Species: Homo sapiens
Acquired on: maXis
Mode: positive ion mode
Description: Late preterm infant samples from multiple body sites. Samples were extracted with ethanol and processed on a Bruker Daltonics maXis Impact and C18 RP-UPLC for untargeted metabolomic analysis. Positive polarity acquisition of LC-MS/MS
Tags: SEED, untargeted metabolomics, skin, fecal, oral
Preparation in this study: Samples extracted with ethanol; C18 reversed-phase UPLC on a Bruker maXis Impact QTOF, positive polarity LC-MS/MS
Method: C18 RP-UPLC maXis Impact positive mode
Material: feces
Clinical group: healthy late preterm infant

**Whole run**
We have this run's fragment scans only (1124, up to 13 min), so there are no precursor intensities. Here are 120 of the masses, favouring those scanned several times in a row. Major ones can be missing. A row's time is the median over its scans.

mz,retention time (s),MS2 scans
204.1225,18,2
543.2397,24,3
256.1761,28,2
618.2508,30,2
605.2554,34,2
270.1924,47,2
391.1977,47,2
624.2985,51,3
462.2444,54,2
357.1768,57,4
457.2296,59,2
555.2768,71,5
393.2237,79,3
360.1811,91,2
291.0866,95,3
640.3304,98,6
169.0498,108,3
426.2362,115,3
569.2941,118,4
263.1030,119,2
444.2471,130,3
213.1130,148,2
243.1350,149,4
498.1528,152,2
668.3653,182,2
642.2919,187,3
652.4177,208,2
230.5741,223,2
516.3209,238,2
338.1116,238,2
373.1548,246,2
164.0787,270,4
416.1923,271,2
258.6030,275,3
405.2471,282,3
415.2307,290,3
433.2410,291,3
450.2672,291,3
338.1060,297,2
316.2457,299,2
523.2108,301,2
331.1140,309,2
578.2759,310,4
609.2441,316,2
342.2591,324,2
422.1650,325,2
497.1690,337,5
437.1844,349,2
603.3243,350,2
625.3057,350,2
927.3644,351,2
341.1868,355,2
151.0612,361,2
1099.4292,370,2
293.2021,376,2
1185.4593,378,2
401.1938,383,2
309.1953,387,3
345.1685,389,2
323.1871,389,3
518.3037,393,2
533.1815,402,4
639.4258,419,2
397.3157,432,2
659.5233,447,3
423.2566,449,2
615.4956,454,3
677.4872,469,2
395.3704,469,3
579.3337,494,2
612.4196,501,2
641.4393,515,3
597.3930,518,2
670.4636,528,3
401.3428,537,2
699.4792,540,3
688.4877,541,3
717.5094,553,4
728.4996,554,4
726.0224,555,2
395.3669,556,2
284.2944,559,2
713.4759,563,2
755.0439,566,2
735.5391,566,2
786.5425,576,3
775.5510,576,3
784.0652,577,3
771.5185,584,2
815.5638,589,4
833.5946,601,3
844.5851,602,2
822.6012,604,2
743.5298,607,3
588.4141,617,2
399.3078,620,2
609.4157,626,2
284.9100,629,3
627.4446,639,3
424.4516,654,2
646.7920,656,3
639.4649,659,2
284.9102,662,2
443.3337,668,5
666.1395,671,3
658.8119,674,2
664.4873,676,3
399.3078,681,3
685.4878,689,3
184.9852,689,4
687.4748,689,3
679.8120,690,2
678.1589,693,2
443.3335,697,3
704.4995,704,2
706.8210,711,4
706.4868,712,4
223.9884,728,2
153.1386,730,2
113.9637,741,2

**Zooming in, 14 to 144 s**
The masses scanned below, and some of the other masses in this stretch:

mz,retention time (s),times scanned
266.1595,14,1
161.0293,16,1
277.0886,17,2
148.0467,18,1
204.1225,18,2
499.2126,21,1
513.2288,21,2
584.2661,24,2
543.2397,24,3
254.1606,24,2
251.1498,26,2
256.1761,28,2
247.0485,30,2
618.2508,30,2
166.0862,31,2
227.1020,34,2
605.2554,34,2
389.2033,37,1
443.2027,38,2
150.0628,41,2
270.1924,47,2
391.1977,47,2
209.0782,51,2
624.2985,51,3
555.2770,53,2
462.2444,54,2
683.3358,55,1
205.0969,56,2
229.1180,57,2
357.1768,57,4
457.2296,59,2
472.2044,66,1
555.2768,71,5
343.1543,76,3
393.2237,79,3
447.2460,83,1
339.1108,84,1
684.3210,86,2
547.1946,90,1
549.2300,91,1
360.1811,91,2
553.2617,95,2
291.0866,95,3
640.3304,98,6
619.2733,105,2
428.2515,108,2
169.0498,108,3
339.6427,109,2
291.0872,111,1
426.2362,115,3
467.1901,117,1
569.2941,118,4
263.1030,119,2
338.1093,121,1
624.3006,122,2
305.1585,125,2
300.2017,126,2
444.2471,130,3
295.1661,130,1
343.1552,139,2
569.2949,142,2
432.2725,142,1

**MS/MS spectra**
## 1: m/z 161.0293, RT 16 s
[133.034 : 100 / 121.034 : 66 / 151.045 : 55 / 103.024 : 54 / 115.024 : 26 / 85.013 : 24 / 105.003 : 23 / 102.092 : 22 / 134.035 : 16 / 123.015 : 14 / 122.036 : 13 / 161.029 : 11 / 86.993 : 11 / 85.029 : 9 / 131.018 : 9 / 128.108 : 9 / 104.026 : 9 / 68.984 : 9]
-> Likely magnesium adduct ion: MgC4H9O5+.

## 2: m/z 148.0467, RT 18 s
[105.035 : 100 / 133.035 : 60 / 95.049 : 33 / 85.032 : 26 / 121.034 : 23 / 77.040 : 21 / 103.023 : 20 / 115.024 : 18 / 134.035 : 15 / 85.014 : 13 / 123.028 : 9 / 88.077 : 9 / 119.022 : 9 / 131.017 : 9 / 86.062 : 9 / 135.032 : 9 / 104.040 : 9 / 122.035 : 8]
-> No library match. No confident formula.

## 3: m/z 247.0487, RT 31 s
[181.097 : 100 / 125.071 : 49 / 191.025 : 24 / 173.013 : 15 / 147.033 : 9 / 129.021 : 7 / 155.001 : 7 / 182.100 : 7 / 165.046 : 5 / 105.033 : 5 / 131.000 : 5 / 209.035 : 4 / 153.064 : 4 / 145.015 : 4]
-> Best ion formula, uncertain: C10H12KN2O3+. This ion alone may not settle the call. Much of the strong signal is not assigned to this ion.

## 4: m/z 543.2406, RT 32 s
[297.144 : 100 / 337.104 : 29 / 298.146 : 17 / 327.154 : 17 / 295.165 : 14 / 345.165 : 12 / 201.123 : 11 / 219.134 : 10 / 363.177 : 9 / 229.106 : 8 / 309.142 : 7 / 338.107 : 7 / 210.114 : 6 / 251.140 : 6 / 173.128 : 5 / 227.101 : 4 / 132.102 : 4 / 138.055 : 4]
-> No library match. Candidate ion formulas, none certain: C21H39N2O14+, score 0.21.

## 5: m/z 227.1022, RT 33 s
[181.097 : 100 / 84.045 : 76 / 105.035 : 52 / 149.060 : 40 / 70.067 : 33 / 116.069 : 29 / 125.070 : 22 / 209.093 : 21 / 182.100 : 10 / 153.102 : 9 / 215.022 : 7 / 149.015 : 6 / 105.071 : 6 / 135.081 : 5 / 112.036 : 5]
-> Tentatively Cyclo(Pro-Glu), O=C(O)CCC1NC(=O)C2CCCN2C1=O or a related isomer (C10H14N2O4, [M+H]+). Likely class: Carboxylic acids and derivatives.
Assigned peaks:
  70.067: C4H8N+
  84.045: C4H6NO+
  105.035: C7H5O+
  105.071: C8H9+
  116.069: C5H10NO2+
  125.070: C6H9N2O+
  135.081: C9H11O+
  149.060: C9H9O2+
  153.102: C8H13N2O+
  181.097: C9H13N2O2+
  209.093: C10H13N2O3+

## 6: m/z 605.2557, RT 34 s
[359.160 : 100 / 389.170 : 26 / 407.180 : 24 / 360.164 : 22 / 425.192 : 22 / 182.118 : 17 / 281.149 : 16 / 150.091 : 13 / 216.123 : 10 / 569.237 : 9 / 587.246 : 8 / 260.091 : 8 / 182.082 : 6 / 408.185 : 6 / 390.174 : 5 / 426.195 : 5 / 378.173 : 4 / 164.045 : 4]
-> Ion C26H41N2O14+, likely [M+H]+ of C26H40N2O14; structure open.
Possible structures for C26H40N2O14 [M+H]+ (probability):
  CC(C)C(NCC1(O)OCC(O)C(OC2OC(CO)C(O)C(O)C2O)C1O)C(=O)NC(Cc1ccc(O)cc1)C(=O)O (in silico), p=0.13
  CC(C)C(NCC(=O)C(O)C(OC1OC(CO)C(O)C(O)C1O)C(O)CO)C(=O)NC(Cc1ccc(O)cc1)C(=O)O (in silico), p=0.04
  something else, p=0.83
Assigned peaks:
  150.091: C9H12NO+
  182.082: C9H12NO3+
  182.118: C10H16NO2+
  216.123: C10H18NO4+
  260.091: C14H14NO4+
  281.149: C14H21N2O4+
  425.192: C20H29N2O8+
  569.237: C26H37N2O12+
  587.246: C26H39N2O13+

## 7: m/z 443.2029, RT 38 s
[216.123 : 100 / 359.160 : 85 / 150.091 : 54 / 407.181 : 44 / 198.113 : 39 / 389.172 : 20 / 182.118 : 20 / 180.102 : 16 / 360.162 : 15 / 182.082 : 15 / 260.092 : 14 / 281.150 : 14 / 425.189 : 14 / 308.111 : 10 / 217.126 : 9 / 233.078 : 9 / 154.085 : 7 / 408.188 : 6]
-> Ion C20H31N2O9+, likely [M+H]+ of C20H30N2O9; structure open.
Possible structures for C20H30N2O9 [M+H]+ (probability):
  CC(C)C(NCC1(O)OCC(O)C(O)C1O)C(=O)NC(Cc1ccc(O)cc1)C(=O)O, p=0.18
  CC(C)C(NCC(=O)C(O)C(O)C(O)CO)C(=O)NC(Cc1ccc(O)cc1)C(=O)O (in silico), p=0.10
  something else, p=0.72
Assigned peaks:
  150.091: C9H12NO+
  154.085: C8H12NO2+
  180.102: C10H14NO2+
  182.082: C9H12NO3+
  182.118: C10H16NO2+
  198.113: C10H16NO3+
  216.123: C10H18NO4+
  233.078: C8H13N2O6+
  281.150: C14H21N2O4+
  359.160: C19H23N2O5+
  389.172: C20H25N2O6+
  407.181: C20H27N2O7+
  425.189: C20H29N2O8+

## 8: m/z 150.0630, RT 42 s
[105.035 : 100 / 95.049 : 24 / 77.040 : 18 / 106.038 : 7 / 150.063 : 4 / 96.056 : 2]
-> Ion formula C9H9O2+; adduct and structure open. The selected precursor is its M+1 isotope peak.

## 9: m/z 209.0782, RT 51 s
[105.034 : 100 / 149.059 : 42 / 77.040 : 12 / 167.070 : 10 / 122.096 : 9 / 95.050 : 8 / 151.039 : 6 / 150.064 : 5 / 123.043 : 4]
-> Best ion formula, uncertain: C9H14NaO4+. This scan alone may not settle the call.
Assigned peaks:
  77.040: C6H5+
  95.050: C6H7O+
  105.034: C7H5O+

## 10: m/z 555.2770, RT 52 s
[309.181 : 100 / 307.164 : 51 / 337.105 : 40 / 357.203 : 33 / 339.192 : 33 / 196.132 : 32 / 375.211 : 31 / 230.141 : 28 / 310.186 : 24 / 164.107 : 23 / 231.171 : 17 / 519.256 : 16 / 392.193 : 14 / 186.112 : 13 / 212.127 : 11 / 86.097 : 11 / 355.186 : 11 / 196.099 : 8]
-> Best ion formula, uncertain: C23H43N2O13+. This scan alone may not settle the call.
Assigned peaks:
  86.097: C5H12N+
  164.107: C10H14NO+
  186.112: C9H16NO3+
  196.099: C10H14NO3+
  196.132: C11H18NO2+
  212.127: C11H18NO3+
  230.141: C11H20NO4+
  231.171: C11H23N2O3+
  357.203: C17H29N2O6+
  375.211: C17H31N2O7+
  392.193: C17H30NO9+
  519.256: C23H39N2O11+

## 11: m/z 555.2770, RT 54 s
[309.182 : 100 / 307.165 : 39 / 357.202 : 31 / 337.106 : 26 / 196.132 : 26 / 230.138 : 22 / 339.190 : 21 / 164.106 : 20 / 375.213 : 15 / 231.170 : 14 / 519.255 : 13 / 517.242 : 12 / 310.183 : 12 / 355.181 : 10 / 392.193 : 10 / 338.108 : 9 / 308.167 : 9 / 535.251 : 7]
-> Best ion formula, uncertain: C23H43N2O13+. This scan alone may not settle the call.
Assigned peaks:
  164.106: C10H14NO+
  196.132: C11H18NO2+
  230.138: C11H20NO4+
  231.170: C11H23N2O3+
  337.106: C8H21N2O12+
  357.202: C17H29N2O6+
  375.213: C17H31N2O7+
  392.193: C17H30NO9+
  519.255: C23H39N2O11+

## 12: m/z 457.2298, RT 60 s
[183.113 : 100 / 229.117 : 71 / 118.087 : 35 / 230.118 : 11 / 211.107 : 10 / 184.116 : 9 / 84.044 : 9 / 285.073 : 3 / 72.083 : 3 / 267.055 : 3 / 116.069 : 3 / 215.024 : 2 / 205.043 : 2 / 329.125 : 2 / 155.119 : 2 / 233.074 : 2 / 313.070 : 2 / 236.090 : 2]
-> Best ion formula, uncertain: C20H33N4O8+. Likely class: Carboxylic acids and derivatives.
Assigned peaks:
  84.044: C4H6NO+
  118.087: C5H12NO2+
  183.113: C9H15N2O2+
  211.107: C10H15N2O3+

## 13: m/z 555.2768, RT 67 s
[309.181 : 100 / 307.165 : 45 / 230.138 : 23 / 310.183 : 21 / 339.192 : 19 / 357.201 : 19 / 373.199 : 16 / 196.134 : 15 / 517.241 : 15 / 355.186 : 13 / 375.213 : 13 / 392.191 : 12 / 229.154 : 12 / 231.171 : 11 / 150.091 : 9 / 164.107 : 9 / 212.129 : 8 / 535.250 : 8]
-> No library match. Candidate ion formulas, none certain: C23H43N2O13+, score 0.20. Losses from the precursor: C6H12O6 to 375.213, C12H20O10 to 231.171.

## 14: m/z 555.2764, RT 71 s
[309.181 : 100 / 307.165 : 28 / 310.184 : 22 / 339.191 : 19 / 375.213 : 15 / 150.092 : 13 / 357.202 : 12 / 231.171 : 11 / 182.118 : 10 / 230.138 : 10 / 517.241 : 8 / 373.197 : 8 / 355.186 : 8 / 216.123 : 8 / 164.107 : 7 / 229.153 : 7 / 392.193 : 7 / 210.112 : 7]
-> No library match. Candidate ion formulas, none certain: C23H43N2O13+, score 0.20. Losses from the precursor: C6H12O6 to 375.213, C12H20O10 to 231.171.

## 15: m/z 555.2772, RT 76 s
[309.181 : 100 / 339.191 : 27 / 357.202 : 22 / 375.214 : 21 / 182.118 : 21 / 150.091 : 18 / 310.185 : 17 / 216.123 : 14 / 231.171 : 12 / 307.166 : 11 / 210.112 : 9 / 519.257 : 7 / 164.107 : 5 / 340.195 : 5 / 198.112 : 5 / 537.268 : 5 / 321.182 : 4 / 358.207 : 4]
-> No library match. Candidate ion formulas, none certain: C23H43N2O13+, score 0.19. Losses from the precursor: C6H12O6 to 375.214, C12H20O10 to 231.171.

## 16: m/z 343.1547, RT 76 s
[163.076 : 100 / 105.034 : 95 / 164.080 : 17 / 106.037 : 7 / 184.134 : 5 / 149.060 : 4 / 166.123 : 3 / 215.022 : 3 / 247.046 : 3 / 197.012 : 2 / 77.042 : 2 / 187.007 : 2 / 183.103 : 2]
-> [M+H]+ of C20H22O5; best candidate, uncertain: Di(propylene glycol) dibenzoate, CC(COCC(C)OC(=O)c1ccccc1)OC(=O)c1ccccc1.
Possible structures for C20H22O5 [M+H]+ (probability):
  Di(propylene glycol) dibenzoate, CC(COCC(C)OC(=O)c1ccccc1)OC(=O)c1ccccc1, p=0.60
  2-(2-benzoyloxypropoxy)propyl benzoate, CC(COC(=O)c1ccccc1)OCC(C)OC(=O)c1ccccc1, p=0.11
  3-(3-benzoyloxypropoxy)propyl benzoate, O=C(OCCCOCCCOC(=O)c1ccccc1)c1ccccc1, p=0.10
  2-(1-benzoyloxypropan-2-yloxy)propyl benzoate, CC(COC(=O)c1ccccc1)OC(C)COC(=O)c1ccccc1, p=0.09
  something else, p=0.10
Assigned peaks:
  105.034: C7H5O+
  149.060: C9H9O2+
  163.076: C10H11O2+

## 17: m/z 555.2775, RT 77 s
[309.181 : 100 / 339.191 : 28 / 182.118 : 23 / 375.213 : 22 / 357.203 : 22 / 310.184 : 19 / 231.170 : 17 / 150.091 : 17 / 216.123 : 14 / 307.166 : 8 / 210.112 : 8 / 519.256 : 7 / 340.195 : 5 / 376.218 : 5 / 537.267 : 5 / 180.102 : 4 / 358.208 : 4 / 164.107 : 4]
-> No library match. Candidate ion formulas, none certain: C23H43N2O13+, score 0.17. Losses from the precursor: C6H12O6 to 375.213, C12H20O10 to 231.170.

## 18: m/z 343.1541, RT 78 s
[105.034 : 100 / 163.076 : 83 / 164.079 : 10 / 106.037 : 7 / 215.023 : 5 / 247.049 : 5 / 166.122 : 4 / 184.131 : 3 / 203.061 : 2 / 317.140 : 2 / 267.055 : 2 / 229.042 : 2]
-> [M+H]+ of C20H22O5; best candidate, uncertain: Di(propylene glycol) dibenzoate, CC(COCC(C)OC(=O)c1ccccc1)OC(=O)c1ccccc1.
Possible structures for C20H22O5 [M+H]+ (probability):
  Di(propylene glycol) dibenzoate, CC(COCC(C)OC(=O)c1ccccc1)OC(=O)c1ccccc1, p=0.60
  2-(2-benzoyloxypropoxy)propyl benzoate, CC(COC(=O)c1ccccc1)OCC(C)OC(=O)c1ccccc1, p=0.11
  3-(3-benzoyloxypropoxy)propyl benzoate, O=C(OCCCOCCCOC(=O)c1ccccc1)c1ccccc1, p=0.10
  2-(1-benzoyloxypropan-2-yloxy)propyl benzoate, CC(COC(=O)c1ccccc1)OC(C)COC(=O)c1ccccc1, p=0.09
  something else, p=0.10
Assigned peaks:
  105.034: C7H5O+
  163.076: C10H11O2+

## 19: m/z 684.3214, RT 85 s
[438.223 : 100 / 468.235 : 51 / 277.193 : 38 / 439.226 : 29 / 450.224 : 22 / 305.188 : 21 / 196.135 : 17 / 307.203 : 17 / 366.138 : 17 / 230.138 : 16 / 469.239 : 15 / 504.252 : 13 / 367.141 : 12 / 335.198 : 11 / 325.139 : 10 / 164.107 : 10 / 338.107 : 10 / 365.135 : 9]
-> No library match. Candidate ion formulas, none certain: C40H46NO9+, score 0.19; C28H50N3O16+, score 0.16.

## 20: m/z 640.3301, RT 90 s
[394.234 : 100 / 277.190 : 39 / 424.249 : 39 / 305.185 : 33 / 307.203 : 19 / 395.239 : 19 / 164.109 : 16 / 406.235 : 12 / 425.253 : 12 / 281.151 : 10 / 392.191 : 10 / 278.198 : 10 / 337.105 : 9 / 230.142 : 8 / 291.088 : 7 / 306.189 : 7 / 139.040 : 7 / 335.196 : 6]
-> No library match. Candidate ion formulas, none certain: C32H51NO10P+, score 0.41; C39H46NO7+, score 0.35.

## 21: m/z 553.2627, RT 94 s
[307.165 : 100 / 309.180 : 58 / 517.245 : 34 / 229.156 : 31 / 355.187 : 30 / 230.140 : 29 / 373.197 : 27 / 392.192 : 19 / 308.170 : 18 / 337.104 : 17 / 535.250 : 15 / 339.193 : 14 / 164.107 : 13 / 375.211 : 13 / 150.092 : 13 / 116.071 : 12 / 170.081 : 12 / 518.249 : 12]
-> Best ion formula, uncertain: C23H41N2O13+.
Assigned peaks:
  116.071: C5H10NO2+
  150.092: C9H12NO+
  164.107: C10H14NO+
  170.081: C8H12NO3+
  229.156: C11H21N2O3+
  230.140: C11H20NO4+
  309.180: C16H25N2O4+
  355.187: C17H27N2O6+
  373.197: C17H29N2O7+
  375.211: C17H31N2O7+
  392.192: C17H30NO9+
  517.245: C23H37N2O11+
  535.250: C23H39N2O12+

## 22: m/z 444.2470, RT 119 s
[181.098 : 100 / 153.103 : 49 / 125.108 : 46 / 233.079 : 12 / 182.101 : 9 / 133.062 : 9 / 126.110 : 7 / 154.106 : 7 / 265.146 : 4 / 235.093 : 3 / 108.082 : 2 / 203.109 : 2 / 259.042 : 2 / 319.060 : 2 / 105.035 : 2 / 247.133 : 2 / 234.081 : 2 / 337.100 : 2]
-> Best ion formula, uncertain: C19H34N5O7+. This scan alone may not settle the call.
Assigned peaks:
  125.108: C7H13N2+
  133.062: C4H9N2O3+
  153.103: C8H13N2O+
  181.098: C9H13N2O2+

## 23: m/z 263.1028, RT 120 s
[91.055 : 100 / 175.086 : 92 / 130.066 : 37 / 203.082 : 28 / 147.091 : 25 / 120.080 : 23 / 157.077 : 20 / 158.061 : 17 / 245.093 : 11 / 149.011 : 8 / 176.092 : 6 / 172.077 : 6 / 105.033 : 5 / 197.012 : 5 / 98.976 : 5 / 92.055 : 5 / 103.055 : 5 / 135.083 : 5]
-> [M+H]+ of C13H14N2O4; probably O=C(O)CC1NC(=O)C(Cc2ccccc2)NC1=O or a near isomer. Likely class: Carboxylic acids and derivatives.
Assigned peaks:
  91.055: C7H7+
  103.055: C8H7+
  105.033: C7H5O+
  120.080: C8H10N+
  130.066: C9H8N+
  147.091: C9H11N2+
  157.077: C10H9N2+
  158.061: C10H8NO+
  172.077: C11H10NO+
  175.086: C10H11N2O+
  203.082: C11H11N2O2+
  245.093: C13H13N2O3+

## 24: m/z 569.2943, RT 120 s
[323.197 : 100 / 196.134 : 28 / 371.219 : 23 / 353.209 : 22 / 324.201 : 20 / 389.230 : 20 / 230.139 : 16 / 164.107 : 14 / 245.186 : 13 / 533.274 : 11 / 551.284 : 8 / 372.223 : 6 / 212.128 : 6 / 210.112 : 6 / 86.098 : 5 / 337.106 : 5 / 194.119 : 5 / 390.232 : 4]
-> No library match. Candidate ion formulas, none certain: C24H45N2O13+, score 0.13. Losses from the precursor: 2 H2O to 533.274, C6H12O6 to 389.230, C12H20O10 to 245.186.

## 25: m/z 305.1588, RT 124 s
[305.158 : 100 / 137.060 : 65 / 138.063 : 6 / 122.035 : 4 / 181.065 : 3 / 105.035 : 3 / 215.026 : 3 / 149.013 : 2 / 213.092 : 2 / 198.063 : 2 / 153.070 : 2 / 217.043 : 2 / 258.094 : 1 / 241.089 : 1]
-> Likely Hexaethylene glycol, OCCOCCOCCOCCOCCOCCO (C12H26O7, [M+Na]+). This ion alone may not settle the call.
Assigned peaks:
  105.035: C7H5O+
  137.060: C8H9O2+
  305.158: precursor

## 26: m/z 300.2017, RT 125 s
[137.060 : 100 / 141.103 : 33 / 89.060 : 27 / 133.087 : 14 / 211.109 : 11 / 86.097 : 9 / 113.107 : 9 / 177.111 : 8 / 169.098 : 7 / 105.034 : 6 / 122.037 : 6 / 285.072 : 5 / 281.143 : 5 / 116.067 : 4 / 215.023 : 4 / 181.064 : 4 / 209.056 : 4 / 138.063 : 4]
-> Comes out with scan 25, and the two masses fit one molecule, C12H26O7, as [M+Na]+ there and [M+NH4]+ here. Likely Hexaethylene glycol, OCCOCCOCCOCCOCCOCCO (C12H26O7, [M+NH4]+). Likely class: Organooxygen compounds.
Possible structures for C12H26O7 [M+NH4]+ (probability):
  Hexaethylene glycol, OCCOCCOCCOCCOCCOCCO, p=0.89
  something else, p=0.11
Assigned peaks:
  89.060: C4H9O2+
  105.034: C7H5O+
  133.087: C6H13O3+
  137.060: C8H9O2+

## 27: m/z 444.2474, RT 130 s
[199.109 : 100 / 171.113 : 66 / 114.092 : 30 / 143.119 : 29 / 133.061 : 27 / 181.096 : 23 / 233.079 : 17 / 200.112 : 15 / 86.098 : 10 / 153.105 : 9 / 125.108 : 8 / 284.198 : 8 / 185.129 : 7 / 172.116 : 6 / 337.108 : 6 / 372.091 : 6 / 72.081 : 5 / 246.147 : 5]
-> Ion C19H34N5O7+, likely [M+H]+ of C19H33N5O7; structure open.
Assigned peaks:
  72.081: C4H10N+
  86.098: C5H12N+
  114.092: C6H12NO+
  125.108: C7H13N2+
  133.061: C4H9N2O3+
  143.119: C7H15N2O+
  171.113: C8H15N2O2+
  185.129: C9H17N2O2+
  199.109: C9H15N2O3+
  284.198: C14H26N3O3+

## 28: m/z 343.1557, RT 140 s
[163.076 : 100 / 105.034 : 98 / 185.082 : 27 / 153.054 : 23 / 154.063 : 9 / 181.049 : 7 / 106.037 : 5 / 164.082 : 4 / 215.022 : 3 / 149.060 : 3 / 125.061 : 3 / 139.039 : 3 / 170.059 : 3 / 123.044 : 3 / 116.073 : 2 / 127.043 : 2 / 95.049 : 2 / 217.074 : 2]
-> [M+H]+ of C20H22O5; best candidate, uncertain: Di(propylene glycol) dibenzoate, CC(COCC(C)OC(=O)c1ccccc1)OC(=O)c1ccccc1.
Possible structures for C20H22O5 [M+H]+ (probability):
  Di(propylene glycol) dibenzoate, CC(COCC(C)OC(=O)c1ccccc1)OC(=O)c1ccccc1, p=0.58
  2-(2-benzoyloxypropoxy)propyl benzoate, CC(COC(=O)c1ccccc1)OCC(C)OC(=O)c1ccccc1, p=0.11
  3-(3-benzoyloxypropoxy)propyl benzoate, O=C(OCCCOCCCOC(=O)c1ccccc1)c1ccccc1, p=0.10
  2-(1-benzoyloxypropan-2-yloxy)propyl benzoate, CC(COC(=O)c1ccccc1)OC(C)COC(=O)c1ccccc1, p=0.09
  something else, p=0.12
Assigned peaks:
  105.034: C7H5O+
  153.054: C8H9O3+
  163.076: C10H11O2+
  181.049: C9H9O4+
  185.082: C9H13O4+

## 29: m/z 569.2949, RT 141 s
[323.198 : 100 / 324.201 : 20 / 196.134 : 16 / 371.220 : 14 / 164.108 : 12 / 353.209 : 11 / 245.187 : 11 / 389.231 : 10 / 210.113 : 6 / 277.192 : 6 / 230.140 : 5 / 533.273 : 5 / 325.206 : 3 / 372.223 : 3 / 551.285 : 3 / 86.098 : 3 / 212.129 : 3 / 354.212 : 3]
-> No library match. Candidate ion formulas, none certain: C24H45N2O13+, score 0.09. Losses from the precursor: C6H12O6 to 389.231, C12H20O10 to 245.187.

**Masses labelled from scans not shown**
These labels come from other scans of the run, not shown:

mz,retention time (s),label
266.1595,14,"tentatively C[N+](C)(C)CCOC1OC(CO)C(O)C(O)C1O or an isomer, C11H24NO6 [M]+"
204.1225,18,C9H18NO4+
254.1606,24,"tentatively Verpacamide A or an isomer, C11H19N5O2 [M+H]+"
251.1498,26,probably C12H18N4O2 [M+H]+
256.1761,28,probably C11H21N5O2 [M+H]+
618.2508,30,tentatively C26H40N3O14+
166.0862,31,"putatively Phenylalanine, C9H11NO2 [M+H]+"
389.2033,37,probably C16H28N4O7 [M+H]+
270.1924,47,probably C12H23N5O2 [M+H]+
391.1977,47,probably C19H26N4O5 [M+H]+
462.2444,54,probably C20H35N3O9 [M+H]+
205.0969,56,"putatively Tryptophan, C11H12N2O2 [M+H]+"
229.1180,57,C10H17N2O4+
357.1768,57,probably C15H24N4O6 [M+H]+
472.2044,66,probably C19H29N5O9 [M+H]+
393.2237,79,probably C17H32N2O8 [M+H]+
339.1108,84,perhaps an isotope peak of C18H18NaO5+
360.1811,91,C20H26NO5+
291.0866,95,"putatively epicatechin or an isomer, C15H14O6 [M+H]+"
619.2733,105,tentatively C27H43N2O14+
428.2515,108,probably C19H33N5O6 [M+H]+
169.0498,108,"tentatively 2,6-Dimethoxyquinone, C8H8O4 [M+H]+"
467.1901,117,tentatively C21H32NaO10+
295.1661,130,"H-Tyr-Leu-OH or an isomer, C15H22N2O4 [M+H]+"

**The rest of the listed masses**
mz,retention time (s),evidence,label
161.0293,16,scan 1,probably a magnesium adduct ion
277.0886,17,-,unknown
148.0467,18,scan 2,unknown
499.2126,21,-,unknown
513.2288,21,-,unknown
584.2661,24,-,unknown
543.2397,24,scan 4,unknown
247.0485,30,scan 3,tentatively C10H12KN2O3+ (the spectrum may be mixed)
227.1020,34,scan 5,"tentatively Cyclo(Pro-Glu) or an isomer, C10H14N2O4 [M+H]+"
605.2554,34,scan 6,probably C26H40N2O14 [M+H]+
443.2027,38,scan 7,probably C20H30N2O9 [M+H]+
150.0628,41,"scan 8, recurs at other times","perhaps an isotope peak of C9H9O2+ (perhaps background, or a peak's tail)"
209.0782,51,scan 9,tentatively C9H14NaO4+
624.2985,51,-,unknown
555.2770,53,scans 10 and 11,tentatively C23H43N2O13+
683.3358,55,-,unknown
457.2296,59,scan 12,tentatively C20H33N4O8+
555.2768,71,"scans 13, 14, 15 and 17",unknown
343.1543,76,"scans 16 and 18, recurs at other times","tentatively Di(propylene glycol) dibenzoate, C20H22O5 [M+H]+, usually a lab contaminant (perhaps background, or a peak's tail)"
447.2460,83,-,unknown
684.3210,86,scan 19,unknown
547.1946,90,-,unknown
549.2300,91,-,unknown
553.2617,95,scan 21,tentatively C23H41N2O13+
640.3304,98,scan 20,unknown
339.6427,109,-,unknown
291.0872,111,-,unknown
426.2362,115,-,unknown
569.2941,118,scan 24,unknown
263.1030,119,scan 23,"likely O=C(O)CC1NC(=O)C(Cc2ccccc2)NC1=O or an isomer, C13H14N2O4 [M+H]+"
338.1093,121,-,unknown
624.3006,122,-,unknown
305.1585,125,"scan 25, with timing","probably [M+Na]+ of the molecule that gives 300.2017 (likely Hexaethylene glycol), usually a lab contaminant"
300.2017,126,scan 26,"likely Hexaethylene glycol, C12H26O7 [M+NH4]+, usually a lab contaminant"
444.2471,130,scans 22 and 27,probably C19H33N5O7 [M+H]+
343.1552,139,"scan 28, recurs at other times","tentatively Di(propylene glycol) dibenzoate, C20H22O5 [M+H]+, usually a lab contaminant (perhaps background, or a peak's tail)"
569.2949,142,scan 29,unknown
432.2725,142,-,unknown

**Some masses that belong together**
- At 126 s, 2 masses probably come from one molecule, likely Hexaethylene glycol (C12H26O7), usually a lab contaminant: 300.2017 [M+NH4]+ and 305.1585 [M+Na]+.